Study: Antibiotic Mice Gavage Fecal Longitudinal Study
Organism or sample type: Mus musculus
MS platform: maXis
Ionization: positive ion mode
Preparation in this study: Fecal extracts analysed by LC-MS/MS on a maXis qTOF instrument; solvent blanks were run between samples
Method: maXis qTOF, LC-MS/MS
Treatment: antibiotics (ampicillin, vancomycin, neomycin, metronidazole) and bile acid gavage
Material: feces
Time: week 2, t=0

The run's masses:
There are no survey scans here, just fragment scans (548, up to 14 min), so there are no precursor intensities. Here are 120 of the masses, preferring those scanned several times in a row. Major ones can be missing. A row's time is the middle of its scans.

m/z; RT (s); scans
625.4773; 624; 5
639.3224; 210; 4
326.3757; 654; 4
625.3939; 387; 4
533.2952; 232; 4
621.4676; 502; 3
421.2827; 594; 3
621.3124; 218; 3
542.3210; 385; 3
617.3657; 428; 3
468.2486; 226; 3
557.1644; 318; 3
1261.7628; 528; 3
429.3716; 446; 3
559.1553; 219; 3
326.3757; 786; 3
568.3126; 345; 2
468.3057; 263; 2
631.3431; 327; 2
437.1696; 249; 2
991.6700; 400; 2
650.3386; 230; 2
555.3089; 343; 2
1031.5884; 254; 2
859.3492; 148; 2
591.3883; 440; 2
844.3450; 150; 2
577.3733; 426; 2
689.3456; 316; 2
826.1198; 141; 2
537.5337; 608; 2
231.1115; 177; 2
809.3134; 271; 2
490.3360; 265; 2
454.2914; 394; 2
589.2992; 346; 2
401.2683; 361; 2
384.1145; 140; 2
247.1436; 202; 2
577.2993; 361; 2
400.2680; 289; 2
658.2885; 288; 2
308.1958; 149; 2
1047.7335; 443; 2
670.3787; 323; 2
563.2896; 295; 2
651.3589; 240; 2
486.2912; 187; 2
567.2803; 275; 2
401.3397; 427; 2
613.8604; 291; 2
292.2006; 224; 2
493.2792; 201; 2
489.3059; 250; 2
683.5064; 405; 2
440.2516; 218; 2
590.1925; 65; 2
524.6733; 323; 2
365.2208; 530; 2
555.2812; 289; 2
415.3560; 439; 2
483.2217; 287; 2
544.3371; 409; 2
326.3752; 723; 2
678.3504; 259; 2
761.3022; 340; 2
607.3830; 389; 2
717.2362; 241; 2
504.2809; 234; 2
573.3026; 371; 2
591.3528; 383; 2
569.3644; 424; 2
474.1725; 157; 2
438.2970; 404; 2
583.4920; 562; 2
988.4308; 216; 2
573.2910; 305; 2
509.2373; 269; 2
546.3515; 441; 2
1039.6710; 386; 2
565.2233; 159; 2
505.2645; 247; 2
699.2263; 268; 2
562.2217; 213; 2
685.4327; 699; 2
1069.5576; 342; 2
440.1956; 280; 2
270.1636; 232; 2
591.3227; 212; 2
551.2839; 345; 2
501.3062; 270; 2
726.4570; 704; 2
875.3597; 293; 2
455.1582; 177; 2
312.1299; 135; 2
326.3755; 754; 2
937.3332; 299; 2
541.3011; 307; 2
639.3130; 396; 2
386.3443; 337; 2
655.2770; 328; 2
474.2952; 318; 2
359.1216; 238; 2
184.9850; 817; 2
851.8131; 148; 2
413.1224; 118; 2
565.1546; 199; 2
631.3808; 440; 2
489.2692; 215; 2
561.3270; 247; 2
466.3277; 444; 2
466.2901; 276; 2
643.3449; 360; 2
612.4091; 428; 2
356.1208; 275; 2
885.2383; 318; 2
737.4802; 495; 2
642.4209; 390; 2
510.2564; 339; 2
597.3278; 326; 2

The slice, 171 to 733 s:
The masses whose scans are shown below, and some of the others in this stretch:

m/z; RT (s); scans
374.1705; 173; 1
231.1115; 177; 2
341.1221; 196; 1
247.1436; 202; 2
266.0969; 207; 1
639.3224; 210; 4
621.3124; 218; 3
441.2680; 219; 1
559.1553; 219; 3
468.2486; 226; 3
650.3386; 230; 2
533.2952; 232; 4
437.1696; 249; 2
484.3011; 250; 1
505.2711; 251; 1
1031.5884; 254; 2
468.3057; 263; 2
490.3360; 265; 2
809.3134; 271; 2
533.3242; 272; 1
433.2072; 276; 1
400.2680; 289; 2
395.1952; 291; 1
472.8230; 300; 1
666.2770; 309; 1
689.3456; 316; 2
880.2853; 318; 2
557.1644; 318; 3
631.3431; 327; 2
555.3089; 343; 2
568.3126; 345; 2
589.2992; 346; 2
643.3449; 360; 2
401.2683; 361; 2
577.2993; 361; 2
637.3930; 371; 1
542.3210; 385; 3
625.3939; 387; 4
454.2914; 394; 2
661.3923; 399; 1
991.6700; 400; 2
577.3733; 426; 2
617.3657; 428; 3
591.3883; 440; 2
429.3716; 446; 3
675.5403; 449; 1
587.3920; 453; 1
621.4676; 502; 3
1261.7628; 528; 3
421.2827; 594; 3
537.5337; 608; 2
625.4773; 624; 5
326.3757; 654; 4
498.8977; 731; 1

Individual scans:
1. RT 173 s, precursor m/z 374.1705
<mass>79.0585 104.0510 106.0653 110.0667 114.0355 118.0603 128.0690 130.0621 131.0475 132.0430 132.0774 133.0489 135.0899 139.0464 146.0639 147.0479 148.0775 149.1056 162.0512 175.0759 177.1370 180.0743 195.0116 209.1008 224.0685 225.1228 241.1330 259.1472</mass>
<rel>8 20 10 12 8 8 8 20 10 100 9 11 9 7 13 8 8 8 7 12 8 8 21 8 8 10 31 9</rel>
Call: Fragments with one fitting formula: 106.0653 C7H8N+.

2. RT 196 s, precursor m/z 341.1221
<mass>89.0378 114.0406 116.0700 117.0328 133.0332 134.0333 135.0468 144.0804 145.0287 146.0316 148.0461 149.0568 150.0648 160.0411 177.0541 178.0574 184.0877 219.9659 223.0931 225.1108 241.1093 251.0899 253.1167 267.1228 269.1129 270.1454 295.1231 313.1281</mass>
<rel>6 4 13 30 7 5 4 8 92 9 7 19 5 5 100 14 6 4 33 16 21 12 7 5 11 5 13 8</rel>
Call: Ion C16H21O8+, likely [M+H]+ of C16H20O8; structure open. Estimated probability 0.81. Class: Cinnamic acids and derivatives.
Peak formulas, by exact mass:
  313.1281 C15H21O7+ (loss of CO)
  267.1228 C14H19O5+ (loss of C2H2O3)
  251.0899 C13H15O5+ (loss of C3H6O3)
  225.1108 C12H17O4+
  177.0541 C10H9O3+
  145.0287 C9H5O2+
  117.0328 C8H5O+
  89.0378 C7H5+
Chance of each structure for C16H20O8 [M+H]+:
  COc1cc(C=CC(=O)OCC2OC(OC)C(O)C2O)ccc1O (0.15)
  COc1ccc(C=CC(=O)OC2CC(O)C(O)C(O)C2O)cc1O (0.09)
  COc1cc(C=CC(=O)OC2CC(O)C(O)C(O)C2O)ccc1O (0.08)
  COc1cc(C=CC(=O)OC2C(C)OC(O)C(O)C2O)ccc1O (0.06)
  COc1cc(C=CC(=O)OC2C(O)C(C)OC(O)C2O)ccc1O (0.05)
  none of these (0.57)

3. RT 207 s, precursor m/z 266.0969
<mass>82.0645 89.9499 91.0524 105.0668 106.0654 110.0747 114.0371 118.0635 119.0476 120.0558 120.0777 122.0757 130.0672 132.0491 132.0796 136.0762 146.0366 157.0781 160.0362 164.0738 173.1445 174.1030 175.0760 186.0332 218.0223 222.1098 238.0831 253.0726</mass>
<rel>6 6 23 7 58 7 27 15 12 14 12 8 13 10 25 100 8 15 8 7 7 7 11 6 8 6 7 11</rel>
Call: Fragments with one fitting formula: 136.0762 C8H10NO+, 106.0654 C7H8N+, 82.0645 C5H8N+. Often a marker: 136.0762 (tyrosine immonium); isomers are possible.

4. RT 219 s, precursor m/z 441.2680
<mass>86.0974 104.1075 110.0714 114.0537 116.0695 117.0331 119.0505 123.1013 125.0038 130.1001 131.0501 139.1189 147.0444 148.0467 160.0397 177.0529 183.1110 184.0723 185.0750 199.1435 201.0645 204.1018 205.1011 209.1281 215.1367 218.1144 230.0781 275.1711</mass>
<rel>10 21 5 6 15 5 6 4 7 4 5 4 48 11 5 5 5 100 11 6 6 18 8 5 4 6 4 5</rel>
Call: Fragments with one fitting formula: 116.0695 C5H10NO2+, 104.1075 C5H14NO+, 86.0974 C5H12N+. Often a marker: 104.1075 (choline); isomers are possible.

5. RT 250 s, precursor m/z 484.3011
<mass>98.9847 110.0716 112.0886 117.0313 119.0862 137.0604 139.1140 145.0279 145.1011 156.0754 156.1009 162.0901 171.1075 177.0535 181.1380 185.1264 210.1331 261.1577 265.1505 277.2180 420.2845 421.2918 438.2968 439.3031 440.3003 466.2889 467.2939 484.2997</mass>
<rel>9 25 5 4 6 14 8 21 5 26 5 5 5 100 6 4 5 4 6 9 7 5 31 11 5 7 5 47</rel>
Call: Neutral losses: CH2O2 to 438.2968. Fragments with one fitting formula: 137.0604 C8H9O2+, 119.0862 C9H11+.

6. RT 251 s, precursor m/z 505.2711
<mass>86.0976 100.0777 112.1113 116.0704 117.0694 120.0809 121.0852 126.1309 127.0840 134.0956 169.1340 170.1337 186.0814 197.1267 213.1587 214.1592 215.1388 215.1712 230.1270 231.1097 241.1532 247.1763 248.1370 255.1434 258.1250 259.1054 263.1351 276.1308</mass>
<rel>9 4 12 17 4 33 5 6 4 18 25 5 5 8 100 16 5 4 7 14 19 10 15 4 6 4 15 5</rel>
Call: Fragments with one fitting formula: 169.1340 C9H17N2O+, 134.0956 C9H12N+, 120.0809 C8H10N+, 116.0704 C5H10NO2+, 112.1113 C7H14N+. Often a marker: 120.0809 (phenylalanine immonium); isomers are possible. Candidate ion formulas, none certain: C27H41N2O5S+ 0.12.

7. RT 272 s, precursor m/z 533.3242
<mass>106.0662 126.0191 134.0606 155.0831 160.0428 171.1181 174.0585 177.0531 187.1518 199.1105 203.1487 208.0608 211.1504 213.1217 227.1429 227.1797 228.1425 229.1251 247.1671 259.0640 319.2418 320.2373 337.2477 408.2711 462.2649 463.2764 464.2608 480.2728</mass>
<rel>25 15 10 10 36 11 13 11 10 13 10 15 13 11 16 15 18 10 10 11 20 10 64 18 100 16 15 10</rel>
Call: [M+NH4]+ of C26H45NO7S; best candidate, uncertain: Taurocholic acid, CC(CCC(=O)NCCS(=O)(=O)O)C1CCC2C3C(O)CC4CC(O)CCC4(C)C3CC(O)C12C. Estimated probability 0.66. Class: Steroids and steroid derivatives.
Peak formulas, by exact mass:
  464.2608 C26H40O5S+•
  463.2764 C26H41NO4S+•
  462.2649 C26H40NO4S+
  408.2711 C23H38NO5+
  337.2477 C19H33N2O3+
  320.2373 C23H30N+
  259.0640 C11H15O5S+
  247.1671 C16H23O2+
  229.1251 C12H21O2S+
  228.1425 C12H22NOS+
  227.1797 C17H23+
  227.1429 C16H19O+
  213.1217 C10H17N2O3+
  211.1504 C13H23S+
  208.0608 C10H10NO4+
  199.1105 C14H15O+
  187.1518 C11H23S+
  177.0531 C10H9O3+
  174.0585 C7H12NO2S+
  160.0428 C6H10NO2S+
  134.0606 C8H8NO+
  126.0191 C5H4NO3+
Chance of each structure for C26H45NO7S [M+NH4]+:
  Taurocholic acid, CC(CCC(=O)NCCS(=O)(=O)O)C1CCC2C3C(O)CC4CC(O)CCC4(C)C3CC(O)C12C (0.66)
  CC(CCC(=O)NCCS(=O)(=O)O)C1CCC2C3(O)CCC4CC(O)CCC4(C)C3CC(O)C12C (0.15)
  CC1CC(O)CC2CC(O)C3C(CC(O)C4(C)C(C(C)CCC(=O)NCCS(=O)(=O)O)CCC34)C12 (0.04)
  none of these (0.15)

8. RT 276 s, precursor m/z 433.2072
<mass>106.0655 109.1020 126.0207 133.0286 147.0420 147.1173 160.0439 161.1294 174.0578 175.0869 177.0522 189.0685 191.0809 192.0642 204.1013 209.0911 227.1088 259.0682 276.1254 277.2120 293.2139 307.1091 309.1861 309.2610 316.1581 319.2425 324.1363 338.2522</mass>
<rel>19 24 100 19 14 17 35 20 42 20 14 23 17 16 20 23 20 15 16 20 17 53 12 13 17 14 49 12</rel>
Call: Neutral losses: C12H20O10 to 109.1020. Fragments with one fitting formula: 147.1173 C11H15+, 109.1020 C8H13+, 106.0655 C7H8N+.

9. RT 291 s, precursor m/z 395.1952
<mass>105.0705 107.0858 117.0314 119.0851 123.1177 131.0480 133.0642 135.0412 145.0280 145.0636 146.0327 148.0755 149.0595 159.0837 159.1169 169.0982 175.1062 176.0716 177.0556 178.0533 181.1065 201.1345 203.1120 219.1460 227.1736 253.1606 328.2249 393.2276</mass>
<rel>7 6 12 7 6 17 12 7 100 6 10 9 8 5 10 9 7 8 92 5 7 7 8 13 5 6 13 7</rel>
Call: Ion C23H27N2O4+, likely [M+H]+ of C23H26N2O4; structure open.

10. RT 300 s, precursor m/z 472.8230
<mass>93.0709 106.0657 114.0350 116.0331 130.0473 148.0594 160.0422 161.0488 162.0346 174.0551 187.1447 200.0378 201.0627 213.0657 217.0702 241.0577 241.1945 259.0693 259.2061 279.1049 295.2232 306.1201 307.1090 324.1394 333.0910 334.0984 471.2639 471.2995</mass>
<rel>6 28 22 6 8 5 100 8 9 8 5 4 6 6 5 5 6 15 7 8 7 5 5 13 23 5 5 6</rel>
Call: Fragments with one fitting formula: 116.0331 C4H6NO3+, 106.0657 C7H8N+.

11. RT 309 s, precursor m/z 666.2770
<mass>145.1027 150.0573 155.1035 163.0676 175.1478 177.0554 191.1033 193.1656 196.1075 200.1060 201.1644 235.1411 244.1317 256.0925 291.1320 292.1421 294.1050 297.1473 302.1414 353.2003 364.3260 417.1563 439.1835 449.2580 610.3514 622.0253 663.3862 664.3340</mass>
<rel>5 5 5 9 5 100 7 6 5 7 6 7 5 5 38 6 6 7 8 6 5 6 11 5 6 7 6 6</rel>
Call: Best ion formula, uncertain: C38H40N3O8+. Another ion of the same compound would help confirm this. Estimated probability 0.51.
Peak formulas, by exact mass:
  449.2580 C31H33N2O+
  439.1835 C24H27N2O6+
  353.2003 C25H25N2+
  297.1473 C19H21O3+
  292.1421 C18H18N3O+
  291.1320 C15H19N2O4+
  256.0925 C10H14N3O5+
  244.1317 C15H18NO2+
  201.1644 C15H21+
  200.1060 C13H14NO+
  196.1075 C9H14N3O2+
  191.1033 C7H15N2O4+
  177.0554 C10H9O3+
  175.1478 C13H19+

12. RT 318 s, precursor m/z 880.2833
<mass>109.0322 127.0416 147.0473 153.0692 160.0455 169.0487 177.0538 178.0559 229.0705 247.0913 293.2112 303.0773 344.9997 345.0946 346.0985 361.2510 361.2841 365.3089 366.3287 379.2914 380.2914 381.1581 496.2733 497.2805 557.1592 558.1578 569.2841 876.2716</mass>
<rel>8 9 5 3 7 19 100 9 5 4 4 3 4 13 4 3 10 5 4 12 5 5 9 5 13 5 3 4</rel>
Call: Best ion formula, uncertain: C40H50NO21+. Estimated probability 0.58.
Peak formulas, by exact mass:
  558.1578 C27H28NO12+
  557.1592 C20H31NO17+•
  497.2805 C37H37O+
  345.0946 C18H17O7+
  293.2112 C18H29O3+
  229.0705 C10H13O6+
  177.0538 C10H9O3+
  169.0487 C8H9O4+
Chance of each structure for C40H46O21 [M+NH4]+:
  COc1cc(C=CC(=O)OCC2OC(COC(C)=O)(OC3OC(COC(C)=O)C(OC(C)=O)C(O)C3OC(C)=O)C(OC(=O)C=Cc3ccc(O)c(OC)c3)C2O)ccc1O (0.23)
  COc1cc(C=CC(=O)OCC2OC(COC(C)=O)(OC3OC(COC(C)=O)C(OC(C)=O)C(OC(C)=O)C3O)C(OC(=O)C=Cc3ccc(O)c(OC)c3)C2O)ccc1O (0.09)
  COc1cc(C=CC(=O)OCC2OC(COC(C)=O)(OC3OC(COC(C)=O)C(O)C(OC(C)=O)C3OC(C)=O)C(OC(=O)C=Cc3ccc(O)c(OC)c3)C2O)ccc1O (0.08)
  none of these (0.60)

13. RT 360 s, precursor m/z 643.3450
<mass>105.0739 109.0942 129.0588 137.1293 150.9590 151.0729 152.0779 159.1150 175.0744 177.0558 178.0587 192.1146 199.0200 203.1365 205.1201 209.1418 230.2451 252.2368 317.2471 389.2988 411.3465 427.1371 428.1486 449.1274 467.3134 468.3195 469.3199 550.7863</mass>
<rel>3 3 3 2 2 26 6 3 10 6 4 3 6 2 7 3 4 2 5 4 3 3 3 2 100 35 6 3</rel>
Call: Ion C34H52NaO10+, likely [M+Na]+ of C34H52O10; structure open. Estimated probability 0.81.
Peak formulas, by exact mass:
  317.2471 C21H33O2+
  205.1201 C11H18NaO2+
  199.0200 C6H8NaO6+
  175.0744 C11H11O2+
  151.0729 C7H12NaO2+

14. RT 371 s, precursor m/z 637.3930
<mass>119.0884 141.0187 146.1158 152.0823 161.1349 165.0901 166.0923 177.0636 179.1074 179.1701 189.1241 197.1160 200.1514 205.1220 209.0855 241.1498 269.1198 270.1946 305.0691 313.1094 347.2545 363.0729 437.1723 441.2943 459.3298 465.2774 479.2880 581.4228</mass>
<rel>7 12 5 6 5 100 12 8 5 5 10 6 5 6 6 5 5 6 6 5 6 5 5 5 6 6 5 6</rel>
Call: Best ion formula, uncertain: C35H57O10+. Estimated probability 0.81.
Peak formulas, by exact mass:
  459.3298 C25H47O7+
  205.1220 C13H17O2+
  197.1160 C11H17O3+
  179.1074 C11H15O2+
  165.0901 C10H13O2+
  141.0187 C6H5O4+

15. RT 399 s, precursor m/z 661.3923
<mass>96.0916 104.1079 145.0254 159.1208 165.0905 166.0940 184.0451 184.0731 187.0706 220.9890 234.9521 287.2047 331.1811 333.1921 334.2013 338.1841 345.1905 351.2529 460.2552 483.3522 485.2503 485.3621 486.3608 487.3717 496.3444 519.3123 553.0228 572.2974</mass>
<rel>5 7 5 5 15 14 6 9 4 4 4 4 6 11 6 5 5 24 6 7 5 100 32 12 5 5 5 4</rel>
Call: Best ion formula, uncertain: C35H58NaO10+. A better scan would help confirm this. Estimated probability 0.69.
Peak formulas, by exact mass:
  487.3717 C29H52NaO4+
  485.2503 C26H38NaO7+
  483.3522 C24H51O9+
  351.2529 C21H35O4+
  345.1905 C17H29O7+
  333.1921 C16H29O7+
  165.0905 C10H13O2+
  145.0254 C7H6NaO2+

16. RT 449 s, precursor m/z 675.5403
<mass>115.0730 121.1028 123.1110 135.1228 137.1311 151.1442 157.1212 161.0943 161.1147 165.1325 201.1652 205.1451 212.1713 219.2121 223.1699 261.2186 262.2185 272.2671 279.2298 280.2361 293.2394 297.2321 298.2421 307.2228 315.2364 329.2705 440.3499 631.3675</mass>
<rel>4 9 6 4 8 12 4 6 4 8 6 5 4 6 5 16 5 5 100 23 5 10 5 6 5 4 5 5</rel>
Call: Tentatively the lipid PE-Cer 35:1;O2 (C37H75N2O6P, [M+H]+). A better scan would help confirm this. Estimated probability 0.69.
Peak formulas, by exact mass:
  440.3499 C22H51NO5P+
  279.2298 C18H31O2+
  223.1699 C14H23O2+
  157.1212 C9H17O2+
  137.1311 C10H17+

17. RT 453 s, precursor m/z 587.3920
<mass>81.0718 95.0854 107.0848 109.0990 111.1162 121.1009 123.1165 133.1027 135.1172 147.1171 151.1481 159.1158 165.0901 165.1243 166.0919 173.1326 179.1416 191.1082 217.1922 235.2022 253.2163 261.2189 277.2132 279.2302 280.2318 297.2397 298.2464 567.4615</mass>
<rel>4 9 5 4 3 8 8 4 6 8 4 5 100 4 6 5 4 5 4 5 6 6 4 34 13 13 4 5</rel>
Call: Fragments with one fitting formula: 147.1171 C11H15+, 135.1172 C10H15+, 123.1165 C9H15+, 121.1009 C9H13+, 95.0854 C7H11+.

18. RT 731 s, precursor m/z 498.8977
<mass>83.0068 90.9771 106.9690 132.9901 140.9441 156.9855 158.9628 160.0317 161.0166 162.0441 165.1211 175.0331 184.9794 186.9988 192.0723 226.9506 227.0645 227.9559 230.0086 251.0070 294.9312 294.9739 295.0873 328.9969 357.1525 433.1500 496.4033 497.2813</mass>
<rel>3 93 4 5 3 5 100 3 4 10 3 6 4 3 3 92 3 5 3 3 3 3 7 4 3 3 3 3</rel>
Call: Likely salt cluster ion. Estimated probability 0.80.

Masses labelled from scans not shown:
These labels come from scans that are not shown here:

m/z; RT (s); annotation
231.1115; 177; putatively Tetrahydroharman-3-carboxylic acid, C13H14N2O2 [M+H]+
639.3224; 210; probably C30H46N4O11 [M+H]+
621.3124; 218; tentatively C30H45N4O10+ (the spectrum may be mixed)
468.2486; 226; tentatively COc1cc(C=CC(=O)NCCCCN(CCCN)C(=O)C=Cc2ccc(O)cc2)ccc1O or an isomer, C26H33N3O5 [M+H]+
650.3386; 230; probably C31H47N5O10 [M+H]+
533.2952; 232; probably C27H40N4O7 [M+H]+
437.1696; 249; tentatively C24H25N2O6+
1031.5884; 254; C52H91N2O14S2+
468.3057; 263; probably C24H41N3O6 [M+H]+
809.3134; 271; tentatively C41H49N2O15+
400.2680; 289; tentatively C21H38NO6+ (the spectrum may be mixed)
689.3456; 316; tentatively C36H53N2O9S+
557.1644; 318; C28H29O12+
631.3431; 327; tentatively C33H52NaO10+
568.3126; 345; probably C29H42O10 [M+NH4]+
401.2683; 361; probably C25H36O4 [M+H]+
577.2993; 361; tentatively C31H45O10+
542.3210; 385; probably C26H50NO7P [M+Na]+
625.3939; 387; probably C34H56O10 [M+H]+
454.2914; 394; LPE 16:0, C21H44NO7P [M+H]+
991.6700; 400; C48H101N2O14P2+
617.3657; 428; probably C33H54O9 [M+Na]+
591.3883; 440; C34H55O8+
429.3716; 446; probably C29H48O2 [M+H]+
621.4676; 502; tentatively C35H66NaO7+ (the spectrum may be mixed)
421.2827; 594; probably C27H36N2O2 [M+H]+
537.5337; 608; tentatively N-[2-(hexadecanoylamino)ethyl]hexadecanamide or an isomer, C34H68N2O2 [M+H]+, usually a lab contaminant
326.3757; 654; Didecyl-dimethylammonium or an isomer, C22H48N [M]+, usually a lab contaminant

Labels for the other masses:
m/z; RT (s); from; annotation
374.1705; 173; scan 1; unlabelled
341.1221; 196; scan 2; probably C16H20O8 [M+H]+
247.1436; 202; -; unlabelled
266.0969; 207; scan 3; unlabelled
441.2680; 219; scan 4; unlabelled
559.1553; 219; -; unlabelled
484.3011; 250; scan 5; unlabelled
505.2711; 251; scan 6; unlabelled
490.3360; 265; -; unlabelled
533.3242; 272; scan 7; tentatively Taurocholic acid, C26H45NO7S [M+NH4]+
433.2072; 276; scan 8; unlabelled
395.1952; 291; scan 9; probably C23H26N2O4 [M+H]+
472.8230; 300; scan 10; unlabelled
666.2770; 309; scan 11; tentatively C38H40N3O8+
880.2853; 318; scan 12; tentatively C40H50NO21+
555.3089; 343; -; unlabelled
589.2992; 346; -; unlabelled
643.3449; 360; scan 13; probably C34H52O10 [M+Na]+
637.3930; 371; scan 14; tentatively C35H57O10+
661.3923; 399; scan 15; tentatively C35H58NaO10+
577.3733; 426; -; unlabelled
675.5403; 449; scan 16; tentatively PE-Cer 35:1;O2, C37H75N2O6P [M+H]+
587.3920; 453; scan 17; unlabelled
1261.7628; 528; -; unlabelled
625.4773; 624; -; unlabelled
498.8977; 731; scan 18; probably a salt cluster ion